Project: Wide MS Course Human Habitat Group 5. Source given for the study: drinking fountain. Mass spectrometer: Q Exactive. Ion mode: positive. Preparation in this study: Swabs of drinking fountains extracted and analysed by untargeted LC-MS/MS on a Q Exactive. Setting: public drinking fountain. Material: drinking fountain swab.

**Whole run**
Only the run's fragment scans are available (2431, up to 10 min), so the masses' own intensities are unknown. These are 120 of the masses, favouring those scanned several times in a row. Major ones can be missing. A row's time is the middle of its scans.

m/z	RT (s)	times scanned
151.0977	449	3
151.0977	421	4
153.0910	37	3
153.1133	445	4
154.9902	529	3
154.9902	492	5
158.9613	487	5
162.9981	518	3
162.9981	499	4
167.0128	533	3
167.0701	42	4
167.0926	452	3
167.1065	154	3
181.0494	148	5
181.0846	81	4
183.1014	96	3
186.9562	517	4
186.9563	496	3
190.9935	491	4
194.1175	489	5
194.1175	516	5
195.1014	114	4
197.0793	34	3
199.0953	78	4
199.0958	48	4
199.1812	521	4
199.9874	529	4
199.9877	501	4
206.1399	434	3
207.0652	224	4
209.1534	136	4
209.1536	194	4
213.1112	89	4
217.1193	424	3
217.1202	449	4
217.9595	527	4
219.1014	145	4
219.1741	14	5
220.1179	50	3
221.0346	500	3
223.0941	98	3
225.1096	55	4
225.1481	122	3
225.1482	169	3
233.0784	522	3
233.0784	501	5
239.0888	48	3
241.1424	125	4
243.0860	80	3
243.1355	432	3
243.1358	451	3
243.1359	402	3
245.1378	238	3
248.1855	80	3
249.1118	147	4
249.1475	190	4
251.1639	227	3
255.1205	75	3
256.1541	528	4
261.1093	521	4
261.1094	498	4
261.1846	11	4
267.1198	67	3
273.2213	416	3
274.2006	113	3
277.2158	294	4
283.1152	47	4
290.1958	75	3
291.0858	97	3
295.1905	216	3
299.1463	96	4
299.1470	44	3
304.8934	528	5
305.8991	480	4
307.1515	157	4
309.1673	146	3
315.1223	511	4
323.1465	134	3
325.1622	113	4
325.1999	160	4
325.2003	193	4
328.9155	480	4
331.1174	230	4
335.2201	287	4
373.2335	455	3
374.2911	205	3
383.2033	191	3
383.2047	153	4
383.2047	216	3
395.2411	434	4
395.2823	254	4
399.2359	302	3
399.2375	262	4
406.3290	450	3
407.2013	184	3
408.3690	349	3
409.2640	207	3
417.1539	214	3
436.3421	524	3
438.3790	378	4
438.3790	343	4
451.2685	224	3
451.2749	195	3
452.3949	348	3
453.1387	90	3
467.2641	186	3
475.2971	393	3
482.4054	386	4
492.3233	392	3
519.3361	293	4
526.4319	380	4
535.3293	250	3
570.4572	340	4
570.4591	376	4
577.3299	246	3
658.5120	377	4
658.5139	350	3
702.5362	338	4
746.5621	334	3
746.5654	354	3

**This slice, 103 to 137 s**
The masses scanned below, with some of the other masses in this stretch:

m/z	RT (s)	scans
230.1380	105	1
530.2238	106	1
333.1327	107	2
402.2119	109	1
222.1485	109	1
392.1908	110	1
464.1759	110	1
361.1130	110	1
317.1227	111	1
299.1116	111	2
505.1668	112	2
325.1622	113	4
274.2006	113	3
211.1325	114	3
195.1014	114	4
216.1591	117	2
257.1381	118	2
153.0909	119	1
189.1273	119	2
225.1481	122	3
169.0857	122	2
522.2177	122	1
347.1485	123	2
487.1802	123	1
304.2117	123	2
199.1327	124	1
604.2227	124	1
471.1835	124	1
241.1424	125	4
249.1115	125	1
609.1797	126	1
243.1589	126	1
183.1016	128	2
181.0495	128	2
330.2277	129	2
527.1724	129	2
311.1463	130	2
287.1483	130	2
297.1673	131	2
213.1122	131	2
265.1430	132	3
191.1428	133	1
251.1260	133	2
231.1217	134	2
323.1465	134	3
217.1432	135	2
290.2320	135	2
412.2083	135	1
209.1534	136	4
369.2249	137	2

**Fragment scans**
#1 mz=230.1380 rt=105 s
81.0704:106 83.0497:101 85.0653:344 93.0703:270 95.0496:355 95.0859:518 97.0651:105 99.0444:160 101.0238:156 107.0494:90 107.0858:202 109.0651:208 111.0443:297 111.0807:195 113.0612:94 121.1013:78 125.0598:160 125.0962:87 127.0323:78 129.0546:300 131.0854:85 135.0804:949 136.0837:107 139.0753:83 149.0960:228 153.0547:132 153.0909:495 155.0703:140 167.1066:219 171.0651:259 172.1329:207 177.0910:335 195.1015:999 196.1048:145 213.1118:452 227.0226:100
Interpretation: The ion is C11H20NO4+. Confidence 1.00.
Peak formulas, by exact mass:
  81.0704: C6H9+
  83.0497: C5H7O+
  85.0653: C5H9O+
  93.0703: C7H9+
  95.0496: C6H7O+
  95.0859: C7H11+
  97.0651: C6H9O+
  99.0444: C5H7O2+
  101.0238: C4H5O3+
  107.0494: C7H7O+
  107.0858: C8H11+
  109.0651: C7H9O+
  111.0443: C6H7O2+
  111.0807: C7H11O+
  125.0598: C7H9O2+
  129.0546: C6H9O3+
  131.0854: C10H11+
  139.0753: C8H11O2+
  153.0547: C8H9O3+
  155.0703: C8H11O3+
  167.1066: C10H15O2+
  171.0651: C8H11O4+
  172.1329: C9H18NO2+
  177.0910: C11H13O2+
  195.1015: C11H15O3+
  213.1118: C11H17O4+

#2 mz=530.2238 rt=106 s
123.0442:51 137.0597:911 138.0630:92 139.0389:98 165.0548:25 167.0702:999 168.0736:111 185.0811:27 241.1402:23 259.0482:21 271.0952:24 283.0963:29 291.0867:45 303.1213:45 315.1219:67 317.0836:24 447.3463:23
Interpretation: Likely formula C24H32O12 ([M+NH4]+, ion C24H36NO12+). Confidence 0.98.
Peak formulas, by exact mass:
  123.0442: C7H7O2+
  137.0597: C8H9O2+
  139.0389: C7H7O3+
  167.0702: C9H11O3+
  291.0867: C15H15O6+
  303.1213: C17H19O5+

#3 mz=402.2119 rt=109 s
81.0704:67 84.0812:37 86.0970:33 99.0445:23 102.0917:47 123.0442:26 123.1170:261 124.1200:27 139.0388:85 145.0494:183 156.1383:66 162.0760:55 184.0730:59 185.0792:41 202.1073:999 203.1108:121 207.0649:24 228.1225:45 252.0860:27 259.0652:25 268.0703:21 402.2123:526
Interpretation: Likely formula C19H31NO8 ([M+H]+, ion C19H32NO8+). Confidence 0.96. Likely class: Carboxylic acids and derivatives.
Peak formulas, by exact mass:
  81.0704: C6H9+
  102.0917: C5H12NO+
  123.1170: C9H15+
  139.0388: C7H7O3+
  145.0494: C6H9O4+
  156.1383: C9H18NO+
  162.0760: C6H12NO4+
  202.1073: C9H16NO4+
  228.1225: C11H18NO4+
  402.2123: C19H32NO8+ precursor
Structure candidates for C19H31NO8 [M+H]+, most likely first:
  CC1(C)CC(OC(=O)CCC(=O)O)CC(C)(C)N1CCOC(=O)CCC(=O)O (in silico) (22%)
  other (78%)

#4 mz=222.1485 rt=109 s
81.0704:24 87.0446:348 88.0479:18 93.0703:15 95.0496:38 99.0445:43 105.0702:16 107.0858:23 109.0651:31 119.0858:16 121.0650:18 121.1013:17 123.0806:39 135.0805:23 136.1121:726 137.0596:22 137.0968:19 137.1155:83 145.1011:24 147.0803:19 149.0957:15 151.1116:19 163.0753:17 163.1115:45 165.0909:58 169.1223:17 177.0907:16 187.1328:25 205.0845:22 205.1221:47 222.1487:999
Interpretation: The ion is C13H20NO2+. Confidence 1.00.
Peak formulas, by exact mass:
  87.0446: C4H7O2+
  95.0496: C6H7O+
  99.0445: C5H7O2+
  109.0651: C7H9O+
  136.1121: C9H14N+
  163.1115: C11H15O+
  165.0909: C10H13O2+
  205.1221: C13H17O2+
  222.1487: C13H20NO2+ precursor

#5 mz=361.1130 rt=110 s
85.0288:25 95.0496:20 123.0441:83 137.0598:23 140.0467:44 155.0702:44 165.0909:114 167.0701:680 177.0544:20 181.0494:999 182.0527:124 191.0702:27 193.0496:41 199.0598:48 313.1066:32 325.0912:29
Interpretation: Likely formula C15H20O10 ([M+H]+, ion C15H21O10+). Confidence 0.99.
Peak formulas, by exact mass:
  123.0441: C7H7O2+
  155.0702: C8H11O3+
  165.0909: C10H13O2+
  167.0701: C9H11O3+
  181.0494: C9H9O4+
  193.0496: C10H9O4+
  199.0598: C9H11O5+
Structure candidates for C15H20O10 [M+H]+, most likely first:
  COc1cc(C(=O)OCC2OC(O)C(O)C(O)C2O)cc(OC)c1O (32%)
  COc1cc(C(=O)C2(O)OC(CO)C(O)C(O)C2O)cc(OC)c1O (5%)
  COc1cc(C(=O)OCC(O)C(O)C(O)C(O)C=O)cc(OC)c1O (in silico) (3%)
  other (60%)

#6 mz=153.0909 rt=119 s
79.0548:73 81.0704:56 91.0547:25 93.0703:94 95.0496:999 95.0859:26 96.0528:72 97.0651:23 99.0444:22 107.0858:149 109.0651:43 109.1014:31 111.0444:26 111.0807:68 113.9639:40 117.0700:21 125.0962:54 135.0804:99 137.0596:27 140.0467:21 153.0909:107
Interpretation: The ion is C9H13O2+. Confidence 1.00.
Peak formulas, by exact mass:
  79.0548: C6H7+
  81.0704: C6H9+
  93.0703: C7H9+
  95.0496: C6H7O+
  107.0858: C8H11+
  109.0651: C7H9O+
  111.0807: C7H11O+

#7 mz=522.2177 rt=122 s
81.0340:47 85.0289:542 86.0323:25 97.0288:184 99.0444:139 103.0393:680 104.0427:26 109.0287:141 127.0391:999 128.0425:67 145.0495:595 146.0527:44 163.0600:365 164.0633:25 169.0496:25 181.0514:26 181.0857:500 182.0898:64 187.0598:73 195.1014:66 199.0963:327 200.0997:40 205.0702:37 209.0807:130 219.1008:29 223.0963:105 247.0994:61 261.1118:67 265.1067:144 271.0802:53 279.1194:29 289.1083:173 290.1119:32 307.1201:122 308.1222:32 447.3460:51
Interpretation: Likely formula C22H32O13 ([M+NH4]+, ion C22H36NO13+). Confidence 0.99.
Peak formulas, by exact mass:
  81.0340: C5H5O+
  85.0289: C4H5O2+
  97.0288: C5H5O2+
  99.0444: C5H7O2+
  103.0393: C4H7O3+
  109.0287: C6H5O2+
  127.0391: C6H7O3+
  145.0495: C6H9O4+
  163.0600: C6H11O5+
  181.0857: C10H13O3+
  187.0598: C8H11O5+
  195.1014: C11H15O3+
  199.0963: C10H15O4+
  209.0807: C11H13O4+
  223.0963: C12H15O4+
  261.1118: C15H17O4+
  265.1067: C14H17O5+
  271.0802: C12H15O7+

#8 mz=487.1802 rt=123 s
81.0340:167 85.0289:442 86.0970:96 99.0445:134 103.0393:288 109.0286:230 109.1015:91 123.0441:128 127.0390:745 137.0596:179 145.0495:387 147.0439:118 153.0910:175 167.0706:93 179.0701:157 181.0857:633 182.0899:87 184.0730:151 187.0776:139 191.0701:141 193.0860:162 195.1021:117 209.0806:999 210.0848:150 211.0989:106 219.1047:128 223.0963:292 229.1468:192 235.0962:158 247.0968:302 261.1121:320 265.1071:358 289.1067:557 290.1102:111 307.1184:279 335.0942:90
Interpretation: The ion is C22H31O12+. Confidence 0.98.
Peak formulas, by exact mass:
  81.0340: C5H5O+
  85.0289: C4H5O2+
  99.0445: C5H7O2+
  103.0393: C4H7O3+
  109.0286: C6H5O2+
  109.1015: C8H13+
  123.0441: C7H7O2+
  127.0390: C6H7O3+
  137.0596: C8H9O2+
  145.0495: C6H9O4+
  147.0439: C9H7O2+
  167.0706: C9H11O3+
  179.0701: C10H11O3+
  181.0857: C10H13O3+
  191.0701: C11H11O3+
  193.0860: C11H13O3+
  195.1021: C11H15O3+
  209.0806: C11H13O4+
  223.0963: C12H15O4+
  235.0962: C13H15O4+
  247.0968: C14H15O4+
  261.1121: C15H17O4+
  265.1071: C14H17O5+
  289.1067: C16H17O5+
  307.1184: C16H19O6+

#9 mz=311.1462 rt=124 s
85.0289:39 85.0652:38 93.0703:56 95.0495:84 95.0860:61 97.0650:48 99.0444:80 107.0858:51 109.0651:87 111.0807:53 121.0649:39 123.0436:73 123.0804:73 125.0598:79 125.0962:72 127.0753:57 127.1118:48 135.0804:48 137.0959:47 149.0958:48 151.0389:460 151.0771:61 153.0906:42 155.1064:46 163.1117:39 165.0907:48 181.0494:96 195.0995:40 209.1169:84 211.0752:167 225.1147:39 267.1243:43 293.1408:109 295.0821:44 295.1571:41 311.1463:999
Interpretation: The ion is C14H24NaO6+. Another ion of the same compound would help confirm this. Confidence 0.95.
Peak formulas, by exact mass:
  85.0289: C4H5O2+
  85.0652: C5H9O+
  93.0703: C7H9+
  95.0495: C6H7O+
  95.0860: C7H11+
  97.0650: C6H9O+
  99.0444: C5H7O2+
  107.0858: C8H11+
  109.0651: C7H9O+
  111.0807: C7H11O+
  121.0649: C8H9O+
  123.0436: C7H7O2+
  125.0598: C7H9O2+
  127.0753: C7H11O2+
  127.1118: C8H15O+
  137.0959: C9H13O+
  151.0389: C8H7O3+
  155.1064: C9H15O2+
  163.1117: C11H15O+
  165.0907: C10H13O2+
  195.0995: C9H16NaO3+
  209.1169: C12H17O3+
  311.1463: C14H24NaO6+ precursor

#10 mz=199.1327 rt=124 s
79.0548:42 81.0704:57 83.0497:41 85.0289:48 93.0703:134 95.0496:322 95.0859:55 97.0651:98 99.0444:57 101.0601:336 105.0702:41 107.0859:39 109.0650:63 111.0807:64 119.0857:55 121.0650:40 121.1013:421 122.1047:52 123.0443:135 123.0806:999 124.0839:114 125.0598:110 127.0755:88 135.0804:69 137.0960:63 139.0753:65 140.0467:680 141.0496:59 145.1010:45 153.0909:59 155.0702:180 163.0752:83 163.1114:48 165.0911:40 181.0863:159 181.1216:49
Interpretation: Likely formula C11H18O3 ([M+H]+, ion C11H19O3+). Confidence 0.97.
Peak formulas, by exact mass:
  79.0548: C6H7+
  81.0704: C6H9+
  83.0497: C5H7O+
  85.0289: C4H5O2+
  93.0703: C7H9+
  95.0496: C6H7O+
  95.0859: C7H11+
  97.0651: C6H9O+
  99.0444: C5H7O2+
  101.0601: C5H9O2+
  105.0702: C8H9+
  109.0650: C7H9O+
  111.0807: C7H11O+
  119.0857: C9H11+
  121.0650: C8H9O+
  125.0598: C7H9O2+
  127.0755: C7H11O2+
  137.0960: C9H13O+
  139.0753: C8H11O2+
  145.1010: C11H13+
  155.0702: C8H11O3+
  163.1114: C11H15O+
  181.1216: C11H17O2+

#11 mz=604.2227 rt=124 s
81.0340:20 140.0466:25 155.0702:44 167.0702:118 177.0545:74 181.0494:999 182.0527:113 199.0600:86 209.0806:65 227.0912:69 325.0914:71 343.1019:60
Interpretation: Likely formula C26H34O15 ([M+NH4]+, ion C26H38NO15+). Confidence 1.00.
Peak formulas, by exact mass:
  155.0702: C8H11O3+
  167.0702: C9H11O3+
  177.0545: C10H9O3+
  181.0494: C9H9O4+
  199.0600: C9H11O5+
  209.0806: C11H13O4+
  227.0912: C11H15O5+
  325.0914: C15H17O8+
  343.1019: C15H19O9+
Structure candidates for C26H34O15 [M+NH4]+, most likely first:
  COc1cc(C(=O)OCC2OC(OC(CO)C(O)c3cc(OC)c(O)c(OC)c3)C(O)C(O)C2O)cc(OC)c1O (45%)
  COc1cc(C(=O)OCC2OC(Oc3c(OC)cc(C(O)C(O)CO)cc3OC)C(O)C(O)C2O)cc(OC)c1O (in silico) (10%)
  other (45%)

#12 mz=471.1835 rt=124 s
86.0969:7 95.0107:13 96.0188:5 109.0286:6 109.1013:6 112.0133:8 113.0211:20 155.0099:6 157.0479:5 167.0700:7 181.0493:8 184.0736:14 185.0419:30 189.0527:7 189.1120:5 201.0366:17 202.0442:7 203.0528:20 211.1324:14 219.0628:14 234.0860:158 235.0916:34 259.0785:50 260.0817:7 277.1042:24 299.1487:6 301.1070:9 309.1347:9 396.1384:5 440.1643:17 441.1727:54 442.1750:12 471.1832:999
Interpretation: Likely formula C20H32O11 ([M+Na]+, ion C20H32NaO11+). Confidence 0.98. Likely class: Benzene and substituted derivatives.
Peak formulas, by exact mass:
  95.0107: C3H4NaO2+
  113.0211: C3H6NaO3+
  167.0700: C9H11O3+
  181.0493: C9H9O4+
  185.0419: C6H10NaO5+
  189.0527: C9H10NaO3+
  201.0366: C6H10NaO6+
  203.0528: C6H12NaO6+
  211.1324: C12H19O3+
  219.0628: C10H12NaO4+
  234.0860: C11H15NaO4+•
  259.0785: C9H16NaO7+
  277.1042: C13H18NaO5+
  301.1070: C17H17O5+
  309.1347: C16H21O6+
  440.1643: C19H29NaO10+•
  441.1727: C19H30NaO10+
  471.1832: C20H32NaO11+ precursor
Structure candidates for C20H32O11 [M+Na]+, most likely first:
  COc1cc(CCCO)cc(OC)c1OC(CO)COC1OC(CO)C(O)C(O)C1O (in silico) (19%)
  COc1cc(OC(CO)COC2OC(CO)C(O)C(O)C2O)c(OC)cc1CCCO (13%)
  other (68%)

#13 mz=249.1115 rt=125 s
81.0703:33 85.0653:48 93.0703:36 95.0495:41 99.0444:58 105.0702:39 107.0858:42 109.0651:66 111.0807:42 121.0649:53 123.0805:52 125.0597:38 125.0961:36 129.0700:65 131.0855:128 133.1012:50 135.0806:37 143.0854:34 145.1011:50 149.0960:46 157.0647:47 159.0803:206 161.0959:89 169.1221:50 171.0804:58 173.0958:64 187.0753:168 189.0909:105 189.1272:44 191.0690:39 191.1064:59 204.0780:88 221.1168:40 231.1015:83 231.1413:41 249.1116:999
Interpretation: The ion is C14H17O4+. Confidence 1.00.
Peak formulas, by exact mass:
  81.0703: C6H9+
  85.0653: C5H9O+
  93.0703: C7H9+
  95.0495: C6H7O+
  99.0444: C5H7O2+
  105.0702: C8H9+
  107.0858: C8H11+
  109.0651: C7H9O+
  111.0807: C7H11O+
  121.0649: C8H9O+
  125.0597: C7H9O2+
  129.0700: C10H9+
  131.0855: C10H11+
  133.1012: C10H13+
  143.0854: C11H11+
  145.1011: C11H13+
  157.0647: C11H9O+
  159.0803: C11H11O+
  161.0959: C11H13O+
  171.0804: C12H11O+
  173.0958: C12H13O+
  187.0753: C12H11O2+
  189.0909: C12H13O2+
  191.1064: C12H15O2+
  204.0780: C12H12O3+•
  221.1168: C13H17O3+
  231.1015: C14H15O3+
  249.1116: C14H17O4+ precursor

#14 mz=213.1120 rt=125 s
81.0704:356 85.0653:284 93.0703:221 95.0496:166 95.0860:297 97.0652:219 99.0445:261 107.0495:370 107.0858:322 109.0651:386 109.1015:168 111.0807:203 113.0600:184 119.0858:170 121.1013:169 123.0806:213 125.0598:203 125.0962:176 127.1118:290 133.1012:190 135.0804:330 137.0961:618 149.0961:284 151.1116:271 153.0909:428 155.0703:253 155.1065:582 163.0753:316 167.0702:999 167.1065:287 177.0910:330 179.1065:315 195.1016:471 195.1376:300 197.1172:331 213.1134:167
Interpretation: The ion is C11H17O4+. Confidence 0.99.
Peak formulas, by exact mass:
  81.0704: C6H9+
  85.0653: C5H9O+
  93.0703: C7H9+
  95.0496: C6H7O+
  95.0860: C7H11+
  97.0652: C6H9O+
  99.0445: C5H7O2+
  107.0495: C7H7O+
  107.0858: C8H11+
  109.0651: C7H9O+
  109.1015: C8H13+
  111.0807: C7H11O+
  113.0600: C6H9O2+
  119.0858: C9H11+
  125.0598: C7H9O2+
  127.1118: C8H15O+
  133.1012: C10H13+
  137.0961: C9H13O+
  151.1116: C10H15O+
  155.0703: C8H11O3+
  155.1065: C9H15O2+
  163.0753: C10H11O2+
  167.0702: C9H11O3+
  167.1065: C10H15O2+
  177.0910: C11H13O2+
  195.1016: C11H15O3+
  213.1134: C11H17O4+ precursor

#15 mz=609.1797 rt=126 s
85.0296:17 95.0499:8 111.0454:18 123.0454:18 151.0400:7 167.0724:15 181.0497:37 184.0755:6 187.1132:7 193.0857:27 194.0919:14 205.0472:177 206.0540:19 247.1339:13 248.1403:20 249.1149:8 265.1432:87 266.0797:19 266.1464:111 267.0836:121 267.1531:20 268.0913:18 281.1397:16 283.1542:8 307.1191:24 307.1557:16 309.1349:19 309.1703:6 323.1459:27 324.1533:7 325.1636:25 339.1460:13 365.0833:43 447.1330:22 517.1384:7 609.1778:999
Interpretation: Appears at about the same time as scan 11, and together they fit one molecule, C26H34O15, as [M+NH4]+ there and [M+Na]+ here. That would make the ion C26H34NaO15+.
Peak formulas, by exact mass:
  95.0499: C6H7O+
  181.0497: C9H9O4+
  193.0857: C11H13O3+
  205.0472: C9H10NaO4+
  206.0540: C9H11NaO4+•
  247.1339: C15H19O3+
  248.1403: C15H20O3+•
  265.1432: C15H21O4+
  266.0797: C13H14O6+•
  267.0836: C11H16NaO6+
  283.1542: C15H23O5+
  323.1459: C15H24NaO6+
  365.0833: C15H18NaO9+
  609.1778: C26H34NaO15+ precursor
Structure candidates for C26H34O15 [M+Na]+, most likely first:
  COc1cc(C(=O)OCC2OC(OC(CO)C(O)c3cc(OC)c(O)c(OC)c3)C(O)C(O)C2O)cc(OC)c1O (31%)
  COc1cc(C(=O)OCC2OC(Oc3c(OC)cc(C(O)C(O)CO)cc3OC)C(O)C(O)C2O)cc(OC)c1O (in silico) (11%)
  other (58%)

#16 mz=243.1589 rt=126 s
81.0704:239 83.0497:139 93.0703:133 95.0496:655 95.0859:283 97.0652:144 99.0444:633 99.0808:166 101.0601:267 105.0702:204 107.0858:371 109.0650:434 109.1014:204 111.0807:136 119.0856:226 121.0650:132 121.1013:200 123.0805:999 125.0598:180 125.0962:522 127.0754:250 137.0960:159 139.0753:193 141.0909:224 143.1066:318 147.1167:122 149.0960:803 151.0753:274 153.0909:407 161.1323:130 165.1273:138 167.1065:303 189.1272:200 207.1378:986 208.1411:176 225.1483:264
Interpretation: The ion is C13H23O4+. Confidence 1.00.
Peak formulas, by exact mass:
  81.0704: C6H9+
  83.0497: C5H7O+
  93.0703: C7H9+
  95.0496: C6H7O+
  95.0859: C7H11+
  97.0652: C6H9O+
  99.0444: C5H7O2+
  99.0808: C6H11O+
  101.0601: C5H9O2+
  105.0702: C8H9+
  107.0858: C8H11+
  109.0650: C7H9O+
  109.1014: C8H13+
  111.0807: C7H11O+
  119.0856: C9H11+
  121.0650: C8H9O+
  125.0598: C7H9O2+
  127.0754: C7H11O2+
  137.0960: C9H13O+
  139.0753: C8H11O2+
  141.0909: C8H13O2+
  143.1066: C8H15O2+
  147.1167: C11H15+
  161.1323: C12H17+
  165.1273: C11H17O+
  167.1065: C10H15O2+
  189.1272: C13H17O+
  207.1378: C13H19O2+
  225.1483: C13H21O3+

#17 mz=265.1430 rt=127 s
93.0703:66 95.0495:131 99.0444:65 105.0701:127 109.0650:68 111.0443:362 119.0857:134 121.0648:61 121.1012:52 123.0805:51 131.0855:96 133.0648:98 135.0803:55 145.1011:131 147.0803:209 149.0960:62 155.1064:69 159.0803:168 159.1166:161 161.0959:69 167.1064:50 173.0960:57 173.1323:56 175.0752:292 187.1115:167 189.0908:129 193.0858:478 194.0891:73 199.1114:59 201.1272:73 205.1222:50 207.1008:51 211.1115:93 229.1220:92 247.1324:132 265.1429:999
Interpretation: The ion is C15H21O4+. Confidence 1.00.
Peak formulas, by exact mass:
  93.0703: C7H9+
  95.0495: C6H7O+
  99.0444: C5H7O2+
  105.0701: C8H9+
  109.0650: C7H9O+
  111.0443: C6H7O2+
  119.0857: C9H11+
  121.0648: C8H9O+
  131.0855: C10H11+
  133.0648: C9H9O+
  145.1011: C11H13+
  147.0803: C10H11O+
  155.1064: C9H15O2+
  159.0803: C11H11O+
  159.1166: C12H15+
  161.0959: C11H13O+
  167.1064: C10H15O2+
  173.0960: C12H13O+
  173.1323: C13H17+
  175.0752: C11H11O2+
  187.1115: C13H15O+
  189.0908: C12H13O2+
  193.0858: C11H13O3+
  199.1114: C14H15O+
  201.1272: C14H17O+
  205.1222: C13H17O2+
  207.1008: C12H15O3+
  211.1115: C15H15O+
  229.1220: C15H17O2+
  247.1324: C15H19O3+
  265.1429: C15H21O4+ precursor

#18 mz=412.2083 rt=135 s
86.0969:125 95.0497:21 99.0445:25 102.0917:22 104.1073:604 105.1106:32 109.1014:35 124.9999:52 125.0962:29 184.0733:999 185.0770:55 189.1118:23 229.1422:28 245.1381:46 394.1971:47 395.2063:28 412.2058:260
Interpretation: A weak lead: LPC 9:1;O, C17H34NO8P, [M+H]+. Confidence 0.73.
Peak formulas, by exact mass:
  86.0969: C5H12N+
  104.1073: C5H14NO+
  124.9999: C2H6O4P+
  184.0733: C5H15NO4P+
  245.1381: C12H21O5+
  394.1971: C17H33NO7P+
  412.2058: C17H35NO8P+ precursor

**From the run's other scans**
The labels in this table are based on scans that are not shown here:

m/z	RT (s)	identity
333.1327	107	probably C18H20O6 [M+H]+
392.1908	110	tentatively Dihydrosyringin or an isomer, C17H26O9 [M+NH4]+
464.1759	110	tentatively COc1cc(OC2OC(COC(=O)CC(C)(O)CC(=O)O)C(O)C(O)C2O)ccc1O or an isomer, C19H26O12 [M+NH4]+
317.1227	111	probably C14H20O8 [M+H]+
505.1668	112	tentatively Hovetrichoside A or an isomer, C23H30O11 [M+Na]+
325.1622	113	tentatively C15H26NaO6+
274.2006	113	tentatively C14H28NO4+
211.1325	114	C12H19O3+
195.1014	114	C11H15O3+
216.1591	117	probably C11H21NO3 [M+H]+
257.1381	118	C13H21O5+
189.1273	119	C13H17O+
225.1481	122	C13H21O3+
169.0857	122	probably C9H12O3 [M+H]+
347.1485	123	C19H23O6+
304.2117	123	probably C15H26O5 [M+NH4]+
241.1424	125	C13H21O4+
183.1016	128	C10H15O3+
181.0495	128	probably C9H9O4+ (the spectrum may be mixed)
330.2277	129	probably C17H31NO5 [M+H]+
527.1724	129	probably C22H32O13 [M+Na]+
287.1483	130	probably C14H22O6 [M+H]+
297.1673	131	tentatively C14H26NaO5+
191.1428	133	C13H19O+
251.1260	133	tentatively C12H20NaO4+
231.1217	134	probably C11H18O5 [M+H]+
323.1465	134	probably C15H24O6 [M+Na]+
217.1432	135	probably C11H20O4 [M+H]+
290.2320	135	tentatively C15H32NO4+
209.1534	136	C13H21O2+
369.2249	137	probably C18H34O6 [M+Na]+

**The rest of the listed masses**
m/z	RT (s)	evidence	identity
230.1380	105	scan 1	C11H20NO4+
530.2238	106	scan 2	probably C24H32O12 [M+NH4]+
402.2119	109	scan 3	probably C19H31NO8 [M+H]+
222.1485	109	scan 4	C13H20NO2+
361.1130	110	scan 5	probably C15H20O10 [M+H]+
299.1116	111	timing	probably [M+H-H2O]+ of the molecule that gives 317.1227 (C14H20O8)
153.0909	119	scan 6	C9H13O2+
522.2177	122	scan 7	probably C22H32O13 [M+NH4]+
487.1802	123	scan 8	C22H31O12+
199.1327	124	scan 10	probably C11H18O3 [M+H]+
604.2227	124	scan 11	probably C26H34O15 [M+NH4]+
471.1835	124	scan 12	probably C20H32O11 [M+Na]+
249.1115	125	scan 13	C14H17O4+
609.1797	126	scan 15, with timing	probably [M+Na]+ of the molecule that gives 604.2227 (C26H34O15)
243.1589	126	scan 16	C13H23O4+
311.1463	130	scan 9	probably C14H24NaO6+
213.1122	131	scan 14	C11H17O4+
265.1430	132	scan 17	C15H21O4+
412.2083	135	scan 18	tentatively LPC 9:1;O, C17H34NO8P [M+H]+

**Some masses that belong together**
- At 111 s, 2 masses probably come from one molecule, C14H20O8: 317.1227 [M+H]+ and 299.1116 [M+H-H2O]+.
- At 124 s, 2 masses probably come from one molecule, C26H34O15: 604.2227 [M+NH4]+ and 609.1797 [M+Na]+.